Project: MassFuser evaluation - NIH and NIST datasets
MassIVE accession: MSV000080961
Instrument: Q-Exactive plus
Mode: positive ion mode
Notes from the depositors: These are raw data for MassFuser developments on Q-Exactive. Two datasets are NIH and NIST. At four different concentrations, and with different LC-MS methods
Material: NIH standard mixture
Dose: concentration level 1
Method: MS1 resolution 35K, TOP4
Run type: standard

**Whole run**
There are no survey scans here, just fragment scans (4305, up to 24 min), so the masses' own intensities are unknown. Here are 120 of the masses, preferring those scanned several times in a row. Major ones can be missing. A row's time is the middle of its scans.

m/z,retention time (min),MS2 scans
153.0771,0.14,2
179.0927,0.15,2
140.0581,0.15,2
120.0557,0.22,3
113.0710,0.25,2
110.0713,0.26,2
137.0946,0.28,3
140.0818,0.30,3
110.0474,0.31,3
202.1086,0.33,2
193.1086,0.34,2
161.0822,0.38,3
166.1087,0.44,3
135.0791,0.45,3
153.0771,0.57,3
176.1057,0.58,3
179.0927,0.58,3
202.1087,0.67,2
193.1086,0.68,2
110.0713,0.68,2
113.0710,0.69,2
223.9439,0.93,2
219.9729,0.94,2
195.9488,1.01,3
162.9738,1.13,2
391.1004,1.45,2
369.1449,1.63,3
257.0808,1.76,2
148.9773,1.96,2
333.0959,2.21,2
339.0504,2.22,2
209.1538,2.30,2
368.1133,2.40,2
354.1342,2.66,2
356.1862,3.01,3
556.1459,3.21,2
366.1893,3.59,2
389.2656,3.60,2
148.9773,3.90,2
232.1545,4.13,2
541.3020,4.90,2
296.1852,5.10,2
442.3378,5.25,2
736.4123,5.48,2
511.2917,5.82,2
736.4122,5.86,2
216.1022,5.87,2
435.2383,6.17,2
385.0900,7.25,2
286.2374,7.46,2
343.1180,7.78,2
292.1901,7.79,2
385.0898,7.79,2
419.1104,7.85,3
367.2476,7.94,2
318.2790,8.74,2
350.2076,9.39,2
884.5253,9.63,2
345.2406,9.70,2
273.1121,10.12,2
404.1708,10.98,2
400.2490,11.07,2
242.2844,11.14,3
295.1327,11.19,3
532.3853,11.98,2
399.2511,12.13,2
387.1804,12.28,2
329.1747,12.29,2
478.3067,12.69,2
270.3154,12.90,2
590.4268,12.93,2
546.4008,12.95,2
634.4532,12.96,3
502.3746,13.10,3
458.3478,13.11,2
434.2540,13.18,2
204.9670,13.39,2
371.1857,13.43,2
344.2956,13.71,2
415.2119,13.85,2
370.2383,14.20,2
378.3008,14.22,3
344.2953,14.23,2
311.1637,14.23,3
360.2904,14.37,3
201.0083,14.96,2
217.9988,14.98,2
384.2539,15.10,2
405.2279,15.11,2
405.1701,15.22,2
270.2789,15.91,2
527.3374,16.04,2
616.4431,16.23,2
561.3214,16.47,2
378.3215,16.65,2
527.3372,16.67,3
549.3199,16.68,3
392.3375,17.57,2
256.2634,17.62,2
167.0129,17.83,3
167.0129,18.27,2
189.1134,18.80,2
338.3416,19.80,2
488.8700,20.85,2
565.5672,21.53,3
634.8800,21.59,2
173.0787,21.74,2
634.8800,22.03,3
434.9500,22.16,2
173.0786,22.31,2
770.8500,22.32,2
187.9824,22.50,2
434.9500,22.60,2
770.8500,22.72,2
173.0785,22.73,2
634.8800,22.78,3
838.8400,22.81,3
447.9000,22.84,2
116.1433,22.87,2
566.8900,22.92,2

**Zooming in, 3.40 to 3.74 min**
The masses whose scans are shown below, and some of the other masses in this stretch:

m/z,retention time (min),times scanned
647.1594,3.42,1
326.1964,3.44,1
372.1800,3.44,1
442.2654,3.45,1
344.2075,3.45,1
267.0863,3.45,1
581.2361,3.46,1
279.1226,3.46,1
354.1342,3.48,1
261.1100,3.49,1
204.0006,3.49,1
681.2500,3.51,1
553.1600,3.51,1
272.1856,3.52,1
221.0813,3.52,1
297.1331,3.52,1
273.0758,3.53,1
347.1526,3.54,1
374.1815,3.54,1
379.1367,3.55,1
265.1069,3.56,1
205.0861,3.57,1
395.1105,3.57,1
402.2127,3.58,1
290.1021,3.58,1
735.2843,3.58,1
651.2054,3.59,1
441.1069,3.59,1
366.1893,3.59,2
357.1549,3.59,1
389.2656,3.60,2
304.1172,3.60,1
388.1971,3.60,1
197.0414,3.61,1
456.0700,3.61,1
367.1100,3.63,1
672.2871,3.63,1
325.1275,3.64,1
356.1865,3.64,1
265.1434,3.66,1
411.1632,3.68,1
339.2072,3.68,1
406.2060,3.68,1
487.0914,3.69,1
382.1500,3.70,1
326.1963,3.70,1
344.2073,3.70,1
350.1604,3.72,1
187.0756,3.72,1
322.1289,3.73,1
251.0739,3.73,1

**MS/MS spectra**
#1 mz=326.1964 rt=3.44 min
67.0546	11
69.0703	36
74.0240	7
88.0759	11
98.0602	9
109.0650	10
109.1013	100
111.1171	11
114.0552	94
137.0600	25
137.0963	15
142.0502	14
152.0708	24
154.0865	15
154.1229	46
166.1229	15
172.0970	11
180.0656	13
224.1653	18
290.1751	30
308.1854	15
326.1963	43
Composition C17H28NO5+; not identified further. Confidence 1.00.
Peak assignments: m/z 67.0546 C5H7+; m/z 69.0703 C5H9+; m/z 74.0240 C2H4NO2+; m/z 88.0759 C4H10NO+; m/z 98.0602 C5H8NO+; m/z 109.0650 C7H9O+; m/z 109.1013 C8H13+; m/z 111.1171 C8H15+; m/z 114.0552 C5H8NO2+; m/z 137.0600 C8H9O2+ loss of C9H19NO3; m/z 137.0963 C9H13O+ loss of C8H15NO4; m/z 142.0502 C6H8NO3+ loss of C11H20O2; m/z 152.0708 C8H10NO2+ loss of C9H18O3; m/z 154.0865 C8H12NO2+ loss of C9H16O3; m/z 154.1229 C9H16NO+ loss of C8H12O4; m/z 166.1229 C10H16NO+ loss of C7H12O4; m/z 172.0970 C8H14NO3+ loss of C9H14O2; m/z 180.0656 C9H10NO3+ loss of C8H18O2; m/z 224.1653 C13H22NO2+ loss of C4H6O3; m/z 290.1751 C17H24NO3+ loss of 2 H2O; m/z 308.1854 C17H26NO4+ loss of H2O; m/z 326.1963 C17H28NO5+ precursor

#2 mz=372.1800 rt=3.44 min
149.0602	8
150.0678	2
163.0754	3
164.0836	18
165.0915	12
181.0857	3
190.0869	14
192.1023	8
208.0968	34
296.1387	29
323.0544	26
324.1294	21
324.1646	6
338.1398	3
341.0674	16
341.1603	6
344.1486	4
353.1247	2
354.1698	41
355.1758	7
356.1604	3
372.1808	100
Tentatively Corynoxidine, COc1cc2c(cc1OC)C1Cc3ccc(OC)c(OC)c3C[N+]1([O-])CC2 (C21H25NO5, [M+H]+). Confidence 0.53.
Peak assignments: m/z 149.0602 C9H9O2+; m/z 163.0754 C10H11O2+; m/z 164.0836 C10H12O2+•; m/z 165.0915 C10H13O2+; m/z 181.0857 C10H13O3+ loss of C11H13NO2; m/z 190.0869 C11H12NO2+ loss of C10H14O3; m/z 192.1023 C11H14NO2+ loss of C10H12O3; m/z 208.0968 C11H14NO3+ loss of C10H12O2; m/z 338.1398 C20H20NO4+; m/z 344.1486 C19H22NO5+ loss of C2H4; m/z 354.1698 C21H24NO4+ loss of H2O; m/z 372.1808 C21H26NO5+ precursor
Structure candidates for C21H25NO5 [M+H]+, most likely first: Corynoxidine, COc1cc2c(cc1OC)C1Cc3ccc(OC)c(OC)c3C[N+]1([O-])CC2, p=0.53; Xylopinine N-oxide, COc1cc2c(cc1OC)C[N+]1([O-])CCc3cc(OC)c(OC)cc3C1C2, p=0.04; none of these, p=0.43

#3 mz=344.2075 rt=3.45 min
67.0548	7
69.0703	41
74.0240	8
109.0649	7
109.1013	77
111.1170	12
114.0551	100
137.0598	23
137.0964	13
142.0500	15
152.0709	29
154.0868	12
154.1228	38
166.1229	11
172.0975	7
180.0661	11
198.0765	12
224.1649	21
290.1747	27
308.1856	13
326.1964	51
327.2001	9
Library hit: 3-hydroxy-6-[[(E)-3-hydroxy-2,4-dimethylhept-4-enoyl]amino]-2,4-dimethyl-5-oxohexanoic acid; C17H29NO6; [M+H]+; CCC=C(C)C(O)C(C)C(=O)NCC(=O)C(C)C(O)C(C)C(=O)O. Compound class: Hydroxy acids and derivatives.
Peak assignments: m/z 67.0548 C5H7+; m/z 69.0703 C5H9+; m/z 74.0240 C2H4NO2+; m/z 109.0649 C7H9O+; m/z 109.1013 C8H13+; m/z 111.1170 C8H15+; m/z 114.0551 C5H8NO2+; m/z 137.0598 C8H9O2+; m/z 137.0964 C9H13O+; m/z 142.0500 C6H8NO3+; m/z 152.0709 C8H10NO2+ loss of C9H20O4; m/z 154.0868 C8H12NO2+ loss of C9H18O4; m/z 154.1228 C9H16NO+ loss of C8H14O5; m/z 166.1229 C10H16NO+ loss of C7H14O5; m/z 172.0975 C8H14NO3+ loss of C9H16O3; m/z 180.0661 C9H10NO3+; m/z 198.0765 C9H12NO4+ loss of C8H18O2; m/z 224.1649 C13H22NO2+ loss of C4H8O4; m/z 290.1747 C17H24NO3+ loss of 3 H2O; m/z 308.1856 C17H26NO4+ loss of 2 H2O; m/z 326.1964 C17H28NO5+ loss of H2O

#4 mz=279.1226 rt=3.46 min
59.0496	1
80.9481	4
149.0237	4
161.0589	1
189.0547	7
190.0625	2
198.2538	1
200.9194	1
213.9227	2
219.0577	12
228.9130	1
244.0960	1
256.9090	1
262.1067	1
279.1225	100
Tentative composition C15H19O5+. A better scan would help confirm this.

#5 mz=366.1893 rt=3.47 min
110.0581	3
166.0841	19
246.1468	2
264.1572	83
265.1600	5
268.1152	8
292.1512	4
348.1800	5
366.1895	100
3-hydroxy-6-[[(E)-3-hydroxy-2,4-dimethylhept-4-enoyl]amino]-2,4-dimethyl-5-oxohexanoic acid, C17H29NO6, [M+Na]+, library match (level 2). SMILES C(CC)=C(C)C(O)C(C)C(=O)NCC(=O)C(C)C(O)C(C)C(=O)O. (Organic acids and derivatives / Hydroxy acids and derivatives).
Peak assignments: m/z 110.0581 C4H9NNaO+; m/z 166.0841 C7H13NNaO2+; m/z 246.1468 C13H21NNaO2+ loss of C4H8O4; m/z 264.1572 C13H23NNaO3+ loss of C4H6O3; m/z 268.1152 C11H19NNaO5+ loss of C6H10O; m/z 292.1512 C14H23NNaO4+ loss of C3H6O2; m/z 366.1895 C17H29NNaO6+ precursor

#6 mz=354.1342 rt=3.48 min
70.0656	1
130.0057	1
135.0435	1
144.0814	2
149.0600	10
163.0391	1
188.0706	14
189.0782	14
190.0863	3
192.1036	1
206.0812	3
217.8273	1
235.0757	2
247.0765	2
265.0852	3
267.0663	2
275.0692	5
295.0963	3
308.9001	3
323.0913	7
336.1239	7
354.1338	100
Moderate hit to Protopine, c12cc3c(cc1C(=O)Cc1ccc4c(c1CN(C)CC2)OCO4)OCO3; C20H19NO5 as [M+H]+. The formula is firmer than the structure. Could also be 3-methyl-8,10,20,22-tetraoxa-3-azapentacyclo[15.7.0.0,.0,.0,]tetracosa-1(17),5,7(11),12,18,23-hexaen-14-one (CN1Cc2cc3c(cc2CCC(=O)c2cc4c(cc2C1)OCO4)OCO3). Compound class: Alkaloids and derivatives / Protopine alkaloids.
Peak assignments: m/z 149.0600 C9H9O2+; m/z 188.0706 C11H10NO2+ loss of C9H10O3; m/z 189.0782 C11H11NO2+•; m/z 190.0863 C11H12NO2+ loss of C9H8O3; m/z 206.0812 C11H12NO3+ loss of C9H8O2; m/z 247.0765 C17H11O2+ loss of C3H9NO3; m/z 323.0913 C19H15O5+ loss of CH5N; m/z 336.1239 C20H18NO4+ loss of H2O; m/z 354.1338 C20H20NO5+ precursor

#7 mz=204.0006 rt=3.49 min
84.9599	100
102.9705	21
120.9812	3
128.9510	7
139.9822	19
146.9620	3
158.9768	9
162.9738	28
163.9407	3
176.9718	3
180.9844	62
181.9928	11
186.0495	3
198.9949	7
Likely inorganic or metal-containing ion. Confidence 0.80.

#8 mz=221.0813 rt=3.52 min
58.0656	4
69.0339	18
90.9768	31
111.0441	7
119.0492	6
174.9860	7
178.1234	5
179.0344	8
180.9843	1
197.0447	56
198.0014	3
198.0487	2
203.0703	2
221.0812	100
Tentative composition C12H13O4+. A better scan would help confirm this.

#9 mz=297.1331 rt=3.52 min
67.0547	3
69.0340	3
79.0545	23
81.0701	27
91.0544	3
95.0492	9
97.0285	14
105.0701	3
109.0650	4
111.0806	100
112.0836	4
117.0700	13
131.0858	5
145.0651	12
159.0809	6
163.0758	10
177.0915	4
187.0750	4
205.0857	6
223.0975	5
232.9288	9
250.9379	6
Tentative composition C15H21O6+. Confidence 0.69.
Peak assignments: m/z 79.0545 C6H7+; m/z 81.0701 C6H9+; m/z 95.0492 C6H7O+; m/z 97.0285 C5H5O2+; m/z 111.0806 C7H11O+ loss of C8H10O5; m/z 117.0700 C9H9+ loss of C6H12O6; m/z 131.0858 C10H11+ loss of C5H10O6; m/z 145.0651 C10H9O+ loss of C5H12O5; m/z 159.0809 C11H11O+ loss of C4H10O5; m/z 163.0758 C10H11O2+ loss of C5H10O4; m/z 177.0915 C11H13O2+ loss of C4H8O4; m/z 187.0750 C12H11O2+; m/z 205.0857 C12H13O3+ loss of C3H8O3; m/z 223.0975 C12H15O4+ loss of C3H6O2

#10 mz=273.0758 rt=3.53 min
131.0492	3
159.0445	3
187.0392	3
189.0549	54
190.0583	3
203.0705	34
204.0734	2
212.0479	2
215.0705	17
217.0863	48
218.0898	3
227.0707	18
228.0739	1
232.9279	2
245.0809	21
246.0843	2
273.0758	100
[M+H]+, C15H12O5, COc1ccc2ccc(=O)oc2c1C1=C(C)COC1=O, 7-methoxy-8-(3-methyl-5-oxo-2H-furan-4-yl)chromen-2-one [level 2] A positional isomer or stereoisomer could give the same spectrum. (Coumarins and derivatives).
Peak assignments: m/z 131.0492 C9H7O+ loss of C6H6O4; m/z 159.0445 C10H7O2+ loss of C5H6O3; m/z 187.0392 C11H7O3+ loss of C4H6O2; m/z 189.0549 C11H9O3+ loss of C4H4O2; m/z 203.0705 C12H11O3+ loss of C3H2O2; m/z 215.0705 C13H11O3+ loss of C2H2O2; m/z 217.0863 C13H13O3+ loss of C2O2; m/z 227.0707 C14H11O3+ loss of CH2O2; m/z 245.0809 C14H13O4+ loss of CO; m/z 273.0758 C15H13O5+ precursor

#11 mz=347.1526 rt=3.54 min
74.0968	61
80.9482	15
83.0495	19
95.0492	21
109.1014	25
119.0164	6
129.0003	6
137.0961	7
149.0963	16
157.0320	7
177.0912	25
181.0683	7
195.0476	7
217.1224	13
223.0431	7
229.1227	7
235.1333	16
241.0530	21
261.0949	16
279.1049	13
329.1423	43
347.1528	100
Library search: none. No formula scored well. Mass differences fit H2O to 329.1423. By mass alone: 149.0963 C10H13O+, 137.0961 C9H13O+, 109.1014 C8H13+, 95.0492 C6H7O+, 83.0495 C5H7O+, 74.0968 C4H12N+.

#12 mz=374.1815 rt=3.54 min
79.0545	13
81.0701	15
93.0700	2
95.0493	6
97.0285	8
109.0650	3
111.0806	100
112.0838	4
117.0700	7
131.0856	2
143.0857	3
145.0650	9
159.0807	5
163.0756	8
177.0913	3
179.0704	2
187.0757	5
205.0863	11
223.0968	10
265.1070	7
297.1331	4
Putatively [(E)-3-acetyloxy-7-hydroxy-6-methoxy-7-(6-oxo-2,3-dihydropyran-2-yl)hept-4-en-2-yl] acetate (C17H24O8, [M+NH4]+): COC(C=CC(OC(C)=O)C(C)OC(C)=O)C(O)C1CC=CC(=O)O1. Compound class: Organic acids and derivatives > Carboxylic acids and derivatives.
Peak assignments: m/z 79.0545 C6H7+; m/z 81.0701 C6H9+; m/z 93.0700 C7H9+; m/z 95.0493 C6H7O+; m/z 97.0285 C5H5O2+; m/z 109.0650 C7H9O+; m/z 111.0806 C7H11O+; m/z 117.0700 C9H9+; m/z 131.0856 C10H11+; m/z 143.0857 C11H11+; m/z 145.0650 C10H9O+; m/z 159.0807 C11H11O+; m/z 163.0756 C10H11O2+; m/z 177.0913 C11H13O2+ loss of C6H15NO6; m/z 179.0704 C10H11O3+ loss of C7H17NO5; m/z 187.0757 C12H11O2+; m/z 205.0863 C12H13O3+; m/z 223.0968 C12H15O4+ loss of C5H13NO4; m/z 265.1070 C14H17O5+; m/z 297.1331 C15H21O6+ loss of C2H7NO2

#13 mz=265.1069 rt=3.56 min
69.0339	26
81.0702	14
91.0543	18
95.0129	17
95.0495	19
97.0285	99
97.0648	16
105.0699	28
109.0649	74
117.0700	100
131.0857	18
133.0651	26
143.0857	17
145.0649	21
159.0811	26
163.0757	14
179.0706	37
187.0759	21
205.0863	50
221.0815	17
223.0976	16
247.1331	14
Tentative composition C14H17O5+. Confidence 0.89.
Peak assignments: m/z 69.0339 C4H5O+ loss of C10H12O4; m/z 81.0702 C6H9+ loss of C8H8O5; m/z 91.0543 C7H7+ loss of C7H10O5; m/z 95.0129 C5H3O2+ loss of C9H14O3; m/z 95.0495 C6H7O+ loss of C8H10O4; m/z 97.0285 C5H5O2+ loss of C9H12O3; m/z 97.0648 C6H9O+ loss of C8H8O4; m/z 105.0699 C8H9+ loss of C6H8O5; m/z 109.0649 C7H9O+ loss of C7H8O4; m/z 117.0700 C9H9+ loss of C5H8O5; m/z 131.0857 C10H11+ loss of C4H6O5; m/z 133.0651 C9H9O+ loss of C5H8O4; m/z 143.0857 C11H11+ loss of C3H6O5; m/z 145.0649 C10H9O+ loss of C4H8O4; m/z 159.0811 C11H11O+ loss of C3H6O4; m/z 163.0757 C10H11O2+ loss of C4H6O3; m/z 179.0706 C10H11O3+ loss of C4H6O2; m/z 187.0759 C12H11O2+ loss of C2H6O3; m/z 205.0863 C12H13O3+ loss of C2H4O2; m/z 221.0815 C12H13O4+ loss of C2H4O; m/z 223.0976 C12H15O4+ loss of C2H2O

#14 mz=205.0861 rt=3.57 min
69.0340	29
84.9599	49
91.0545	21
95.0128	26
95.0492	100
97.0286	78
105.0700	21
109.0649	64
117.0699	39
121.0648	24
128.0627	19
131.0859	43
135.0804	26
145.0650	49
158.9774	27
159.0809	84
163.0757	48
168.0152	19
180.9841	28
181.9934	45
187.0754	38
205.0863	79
Composition C12H13O3+; not identified further. Confidence 0.99.
Peak assignments: m/z 69.0340 C4H5O+ loss of C8H8O2; m/z 91.0545 C7H7+ loss of C5H6O3; m/z 95.0128 C5H3O2+ loss of C7H10O; m/z 95.0492 C6H7O+ loss of C6H6O2; m/z 97.0286 C5H5O2+ loss of C7H8O; m/z 105.0700 C8H9+ loss of C4H4O3; m/z 109.0649 C7H9O+ loss of C5H4O2; m/z 117.0699 C9H9+ loss of C3H4O3; m/z 121.0648 C8H9O+ loss of C4H4O2; m/z 128.0627 C10H8+•; m/z 131.0859 C10H11+ loss of C2H2O3; m/z 135.0804 C9H11O+ loss of C3H2O2; m/z 145.0650 C10H9O+ loss of C2H4O2; m/z 159.0809 C11H11O+ loss of CH2O2; m/z 163.0757 C10H11O2+ loss of C2H2O; m/z 187.0754 C12H11O2+ loss of H2O; m/z 205.0863 C12H13O3+ precursor

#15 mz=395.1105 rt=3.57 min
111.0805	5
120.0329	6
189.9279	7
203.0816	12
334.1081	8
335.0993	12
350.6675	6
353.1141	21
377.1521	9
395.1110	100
Elutes with scan 12, and the two masses fit one molecule, C17H24O8, as [M+NH4]+ there and [M+K]+ here. So this ion is probably C17H24KO8+.

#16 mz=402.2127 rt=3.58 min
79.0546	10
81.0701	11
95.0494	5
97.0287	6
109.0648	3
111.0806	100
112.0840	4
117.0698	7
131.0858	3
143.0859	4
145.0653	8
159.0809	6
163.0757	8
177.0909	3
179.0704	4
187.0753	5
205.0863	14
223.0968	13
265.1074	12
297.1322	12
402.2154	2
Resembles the [M+NH4]+ spectrum of [(E)-3-acetyloxy-7-hydroxy-6-methoxy-7-(6-oxo-2,3-dihydropyran-2-yl)hept-4-en-2-yl] acetate (COC(C=CC(OC(C)=O)C(C)OC(C)=O)C(O)C1CC=CC(=O)O1, m/z 374.1809); the precursor differs by +C2H4. (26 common, 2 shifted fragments) Ion C19H32NO8+, neutral C19H28O8. The scaffold is a hypothesis.
Peak assignments: m/z 79.0546 C6H7+; m/z 81.0701 C6H9+; m/z 95.0494 C6H7O+; m/z 97.0287 C5H5O2+; m/z 109.0648 C7H9O+; m/z 111.0806 C7H11O+; m/z 117.0698 C9H9+; m/z 131.0858 C10H11+; m/z 143.0859 C11H11+; m/z 145.0653 C10H9O+; m/z 159.0809 C11H11O+; m/z 163.0757 C10H11O2+; m/z 177.0909 C11H13O2+; m/z 179.0704 C10H11O3+; m/z 187.0753 C12H11O2+; m/z 205.0863 C12H13O3+; m/z 223.0968 C12H15O4+ loss of C7H17NO4; m/z 402.2154 C19H32NO8+ precursor

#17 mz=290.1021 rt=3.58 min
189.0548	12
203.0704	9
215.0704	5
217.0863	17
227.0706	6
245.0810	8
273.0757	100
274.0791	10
Elutes with scan 10, and the two masses fit one molecule, C15H12O5, as [M+H]+ there and [M+NH4]+ here. So this ion is probably C15H16NO5+.
Peak assignments: m/z 189.0548 C11H9O3+ loss of C4H7NO2; m/z 203.0704 C12H11O3+ loss of C3H5NO2; m/z 215.0704 C13H11O3+ loss of C2H5NO2; m/z 217.0863 C13H13O3+ loss of C2H3NO2; m/z 227.0706 C14H11O3+ loss of CH5NO2; m/z 245.0810 C14H13O4+ loss of CH3NO; m/z 273.0757 C15H13O5+ loss of NH3
Structure candidates for C15H12O5 [M+NH4]+, most likely first: 7-methoxy-8-(3-methyl-5-oxo-2H-furan-4-yl)chromen-2-one, COc1ccc2ccc(=O)oc2c1C1=C(C)COC1=O, p=0.39; 7-methoxy-8-(4-methyl-5-oxo-2H-furan-3-yl)chromen-2-one, COc1ccc2ccc(=O)oc2c1C1=C(C)C(=O)OC1, p=0.18; 7-methoxy-6-(4-methyl-5-oxo-2H-furan-2-yl)chromen-2-one, COc1cc2oc(=O)ccc2cc1C1C=C(C)C(=O)O1, p=0.04; none of these, p=0.39

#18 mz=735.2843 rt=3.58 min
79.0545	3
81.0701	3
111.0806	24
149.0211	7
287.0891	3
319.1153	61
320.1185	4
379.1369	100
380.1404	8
Appears at about the same time as scan 12, and the two masses fit one molecule, C17H24O8, as [M+NH4]+ there and [2M+Na]+ here. That would make the ion C34H48NaO16+.
Peak assignments: m/z 111.0806 C7H11O+; m/z 149.0211 C6H6NaO3+; m/z 319.1153 C15H20NaO6+; m/z 379.1369 C17H24NaO8+

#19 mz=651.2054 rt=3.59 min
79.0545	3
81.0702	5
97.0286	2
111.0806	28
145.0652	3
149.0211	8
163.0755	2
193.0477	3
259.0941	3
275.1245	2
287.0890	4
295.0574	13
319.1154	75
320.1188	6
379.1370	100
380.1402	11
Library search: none. Candidate ion formulas, none certain: C32H36NaO13+, score 0.30. By mass alone: 111.0806 C7H11O+.

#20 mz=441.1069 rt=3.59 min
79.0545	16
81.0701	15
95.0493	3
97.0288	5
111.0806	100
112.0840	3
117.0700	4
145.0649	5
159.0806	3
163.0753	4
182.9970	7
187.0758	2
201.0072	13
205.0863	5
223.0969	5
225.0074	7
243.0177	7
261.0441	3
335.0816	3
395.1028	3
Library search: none. Candidate ion formulas, none certain: C16H27O10P2+, score 0.20. By mass alone: 111.0806 C7H11O+, 81.0701 C6H9+, 79.0545 C6H7+.

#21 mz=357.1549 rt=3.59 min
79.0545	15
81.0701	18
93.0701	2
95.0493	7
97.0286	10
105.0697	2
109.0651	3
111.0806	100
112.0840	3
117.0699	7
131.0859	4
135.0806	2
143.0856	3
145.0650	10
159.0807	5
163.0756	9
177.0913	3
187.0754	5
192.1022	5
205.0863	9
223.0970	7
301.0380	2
Elutes with scan 12, and together they fit one molecule, C17H24O8, as [M+NH4]+ there and [M+H]+ here. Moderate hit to [(E)-3-acetyloxy-7-hydroxy-6-methoxy-7-(6-oxo-2,3-dihydropyran-2-yl)hept-4-en-2-yl] acetate, COC(C=CC(OC(C)=O)C(C)OC(C)=O)C(O)C1CC=CC(=O)O1; C17H24O8 as [M+H]+. The formula is firmer than the structure. Class: Organic acids and derivatives > Carboxylic acids and derivatives.
Peak assignments: m/z 79.0545 C6H7+; m/z 81.0701 C6H9+; m/z 95.0493 C6H7O+; m/z 97.0286 C5H5O2+; m/z 105.0697 C8H9+; m/z 111.0806 C7H11O+; m/z 117.0699 C9H9+; m/z 131.0859 C10H11+; m/z 135.0806 C9H11O+; m/z 143.0856 C11H11+; m/z 145.0650 C10H9O+; m/z 159.0807 C11H11O+ loss of C6H14O7; m/z 163.0756 C10H11O2+ loss of C7H14O6; m/z 187.0754 C12H11O2+; m/z 205.0863 C12H13O3+ loss of C5H12O5; m/z 223.0970 C12H15O4+ loss of C5H10O4

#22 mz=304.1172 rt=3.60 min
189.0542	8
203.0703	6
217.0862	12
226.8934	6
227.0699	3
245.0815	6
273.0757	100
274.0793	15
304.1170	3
Tentative composition C16H18NO5+. Confidence 0.77.
Peak assignments: m/z 189.0542 C11H9O3+ loss of C5H9NO2; m/z 203.0703 C12H11O3+ loss of C4H7NO2; m/z 217.0862 C13H13O3+ loss of C3H5NO2; m/z 245.0815 C14H13O4+ loss of C2H5NO; m/z 273.0757 C15H13O5+ loss of CH5N; m/z 304.1170 C16H18NO5+ precursor

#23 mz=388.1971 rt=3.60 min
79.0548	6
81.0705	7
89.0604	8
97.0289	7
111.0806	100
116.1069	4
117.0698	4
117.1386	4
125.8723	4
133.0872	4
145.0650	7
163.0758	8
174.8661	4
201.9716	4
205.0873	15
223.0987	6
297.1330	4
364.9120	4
Likely formula C18H26O8 ([M+NH4]+, ion C18H30NO8+). Confidence 0.98. Likely class: Carboxylic acids and derivatives.
Peak assignments: m/z 79.0548 C6H7+; m/z 81.0705 C6H9+; m/z 89.0604 C4H9O2+; m/z 97.0289 C5H5O2+; m/z 111.0806 C7H11O+; m/z 145.0650 C10H9O+; m/z 163.0758 C10H11O2+; m/z 297.1330 C15H21O6+ loss of C3H9NO2
Structure candidates for C18H26O8 [M+NH4]+, most likely first: CCC(=O)OC(C=CC(OC)C(O)C1CC=CC(=O)O1)C(C)OC(C)=O (in silico), p=0.17; CCC(=O)OC(C)C(C=CC(OC)C(O)C1CC=CC(=O)O1)OC(C)=O (in silico), p=0.03; none of these, p=0.80

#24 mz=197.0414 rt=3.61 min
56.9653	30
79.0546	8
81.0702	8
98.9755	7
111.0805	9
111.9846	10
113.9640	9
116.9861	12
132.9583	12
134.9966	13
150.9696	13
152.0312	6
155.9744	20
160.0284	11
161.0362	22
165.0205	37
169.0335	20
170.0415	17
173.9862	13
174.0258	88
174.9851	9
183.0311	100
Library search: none. No formula scored well.

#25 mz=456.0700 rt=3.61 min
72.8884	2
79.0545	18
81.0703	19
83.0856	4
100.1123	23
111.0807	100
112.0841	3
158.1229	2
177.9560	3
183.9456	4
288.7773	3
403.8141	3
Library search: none. No formula scored well. By mass alone: 111.0807 C7H11O+, 100.1123 C6H14N+, 81.0703 C6H9+, 79.0545 C6H7+.

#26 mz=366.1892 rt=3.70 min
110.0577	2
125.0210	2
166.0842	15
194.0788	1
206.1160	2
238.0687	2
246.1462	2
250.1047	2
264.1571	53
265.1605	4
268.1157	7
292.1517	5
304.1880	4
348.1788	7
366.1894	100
C17H29NO6, seen as [M+Na]+. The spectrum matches 3-hydroxy-6-[[(E)-3-hydroxy-2,4-dimethylhept-4-enoyl]amino]-2,4-dimethyl-5-oxohexanoic acid, CCC=C(C)C(O)C(C)C(=O)NCC(=O)C(C)C(O)C(C)C(=O)O (MSI level 2). Class: Organic acids and derivatives > Hydroxy acids and derivatives.
Peak assignments: m/z 110.0577 C4H9NNaO+; m/z 125.0210 C4H6NaO3+; m/z 166.0842 C7H13NNaO2+; m/z 194.0788 C8H13NNaO3+ loss of C9H16O3; m/z 206.1160 C10H17NNaO2+ loss of C7H12O4; m/z 238.0687 C9H13NNaO5+ loss of C8H16O; m/z 246.1462 C13H21NNaO2+ loss of C4H8O4; m/z 250.1047 C11H17NNaO4+ loss of C6H12O2; m/z 264.1571 C13H23NNaO3+ loss of C4H6O3; m/z 268.1157 C11H19NNaO5+ loss of C6H10O; m/z 292.1517 C14H23NNaO4+ loss of C3H6O2; m/z 348.1788 C17H27NNaO5+ loss of H2O; m/z 366.1894 C17H29NNaO6+ precursor

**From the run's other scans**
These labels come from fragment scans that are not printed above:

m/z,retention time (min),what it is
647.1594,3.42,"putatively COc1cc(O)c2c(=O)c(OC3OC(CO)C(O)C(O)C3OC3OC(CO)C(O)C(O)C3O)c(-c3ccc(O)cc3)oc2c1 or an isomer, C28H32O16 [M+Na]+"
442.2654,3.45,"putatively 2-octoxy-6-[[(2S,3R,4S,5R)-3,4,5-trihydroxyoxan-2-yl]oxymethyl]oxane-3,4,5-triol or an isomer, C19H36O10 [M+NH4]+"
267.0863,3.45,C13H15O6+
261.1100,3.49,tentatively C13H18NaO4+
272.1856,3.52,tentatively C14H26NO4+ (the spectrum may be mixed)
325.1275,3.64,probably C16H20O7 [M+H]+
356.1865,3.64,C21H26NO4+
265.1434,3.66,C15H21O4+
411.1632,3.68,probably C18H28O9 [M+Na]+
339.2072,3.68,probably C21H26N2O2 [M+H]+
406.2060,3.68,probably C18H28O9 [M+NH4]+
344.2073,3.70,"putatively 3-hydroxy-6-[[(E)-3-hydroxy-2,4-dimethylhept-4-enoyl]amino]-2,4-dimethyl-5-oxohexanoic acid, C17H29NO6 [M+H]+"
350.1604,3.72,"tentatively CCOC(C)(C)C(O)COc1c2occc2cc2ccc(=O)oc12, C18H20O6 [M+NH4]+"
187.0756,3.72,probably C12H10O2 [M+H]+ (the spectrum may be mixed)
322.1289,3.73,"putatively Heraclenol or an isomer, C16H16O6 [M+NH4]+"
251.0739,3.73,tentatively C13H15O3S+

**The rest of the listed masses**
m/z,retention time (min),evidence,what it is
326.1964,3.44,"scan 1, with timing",probably [M+H-H2O]+ of the molecule that gives 344.2075 (C17H29NO6)
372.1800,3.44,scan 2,"tentatively Corynoxidine, C21H25NO5 [M+H]+"
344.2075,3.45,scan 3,"putatively 3-hydroxy-6-[[(E)-3-hydroxy-2,4-dimethylhept-4-enoyl]amino]-2,4-dimethyl-5-oxohexanoic acid, C17H29NO6 [M+H]+"
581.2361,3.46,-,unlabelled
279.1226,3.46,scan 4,tentatively C15H19O5+
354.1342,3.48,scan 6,"tentatively Protopine or an isomer, C20H19NO5 [M+H]+"
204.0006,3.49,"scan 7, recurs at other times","probably an inorganic or metal-containing ion (perhaps background, or a peak's tail)"
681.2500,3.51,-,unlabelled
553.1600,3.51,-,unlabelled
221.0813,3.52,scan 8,tentatively C12H13O4+
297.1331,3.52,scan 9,tentatively C15H21O6+
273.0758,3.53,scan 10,"putatively 7-methoxy-8-(3-methyl-5-oxo-2H-furan-4-yl)chromen-2-one, C15H12O5 [M+H]+"
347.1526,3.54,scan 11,unlabelled
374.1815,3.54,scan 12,"putatively [(E)-3-acetyloxy-7-hydroxy-6-methoxy-7-(6-oxo-2,3-dihydropyran-2-yl)hept-4-en-2-yl] acetate, C17H24O8 [M+NH4]+"
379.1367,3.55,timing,probably [M+Na]+ of the molecule that gives 374.1815 (C17H24O8)
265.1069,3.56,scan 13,tentatively C14H17O5+
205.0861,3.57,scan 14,C12H13O3+
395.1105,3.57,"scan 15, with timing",probably [M+K]+ of the molecule that gives 374.1815 (C17H24O8)
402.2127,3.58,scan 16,probably C19H28O8 [M+NH4]+
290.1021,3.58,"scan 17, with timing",probably [M+NH4]+ of the molecule that gives 273.0758 (C15H12O5)
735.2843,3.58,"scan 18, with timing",probably [2M+Na]+ of the molecule that gives 374.1815 (C17H24O8)
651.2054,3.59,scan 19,unlabelled
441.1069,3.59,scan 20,unlabelled
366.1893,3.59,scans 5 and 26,"putatively 3-hydroxy-6-[[(E)-3-hydroxy-2,4-dimethylhept-4-enoyl]amino]-2,4-dimethyl-5-oxohexanoic acid, C17H29NO6 [M+Na]+"
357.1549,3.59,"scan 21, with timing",probably [M+H]+ of the molecule that gives 374.1815 (C17H24O8)
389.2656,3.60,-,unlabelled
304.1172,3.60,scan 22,tentatively C16H18NO5+
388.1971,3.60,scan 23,probably C18H26O8 [M+NH4]+
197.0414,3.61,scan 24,unlabelled
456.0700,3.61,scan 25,unlabelled
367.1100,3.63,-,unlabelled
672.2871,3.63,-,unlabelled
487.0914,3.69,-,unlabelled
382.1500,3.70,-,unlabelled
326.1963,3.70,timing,probably [M+H-H2O]+ of the molecule that gives 344.2073 (C17H29NO6)

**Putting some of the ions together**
- At 3.45 min, 2 masses probably come from one molecule, putatively 3-hydroxy-6-[[(E)-3-hydroxy-2,4-dimethylhept-4-enoyl]amino]-2,4-dimethyl-5-oxohexanoic acid (C17H29NO6): 344.2075 [M+H]+ and 326.1964 [M+H-H2O]+.
- At 3.53 min, 2 masses probably come from one molecule, putatively 7-methoxy-8-(3-methyl-5-oxo-2H-furan-4-yl)chromen-2-one (C15H12O5): 273.0758 [M+H]+ and 290.1021 [M+NH4]+.
- At 3.54 min, 5 masses probably come from one molecule, putatively [(E)-3-acetyloxy-7-hydroxy-6-methoxy-7-(6-oxo-2,3-dihydropyran-2-yl)hept-4-en-2-yl] acetate (C17H24O8): 374.1815 [M+NH4]+, 357.1549 [M+H]+, 379.1367 [M+Na]+, 395.1105 [M+K]+ and 735.2843 [2M+Na]+.
- At 3.70 min, 2 masses probably come from one molecule, putatively 3-hydroxy-6-[[(E)-3-hydroxy-2,4-dimethylhept-4-enoyl]amino]-2,4-dimethyl-5-oxohexanoic acid (C17H29NO6): 344.2073 [M+H]+ and 326.1963 [M+H-H2O]+.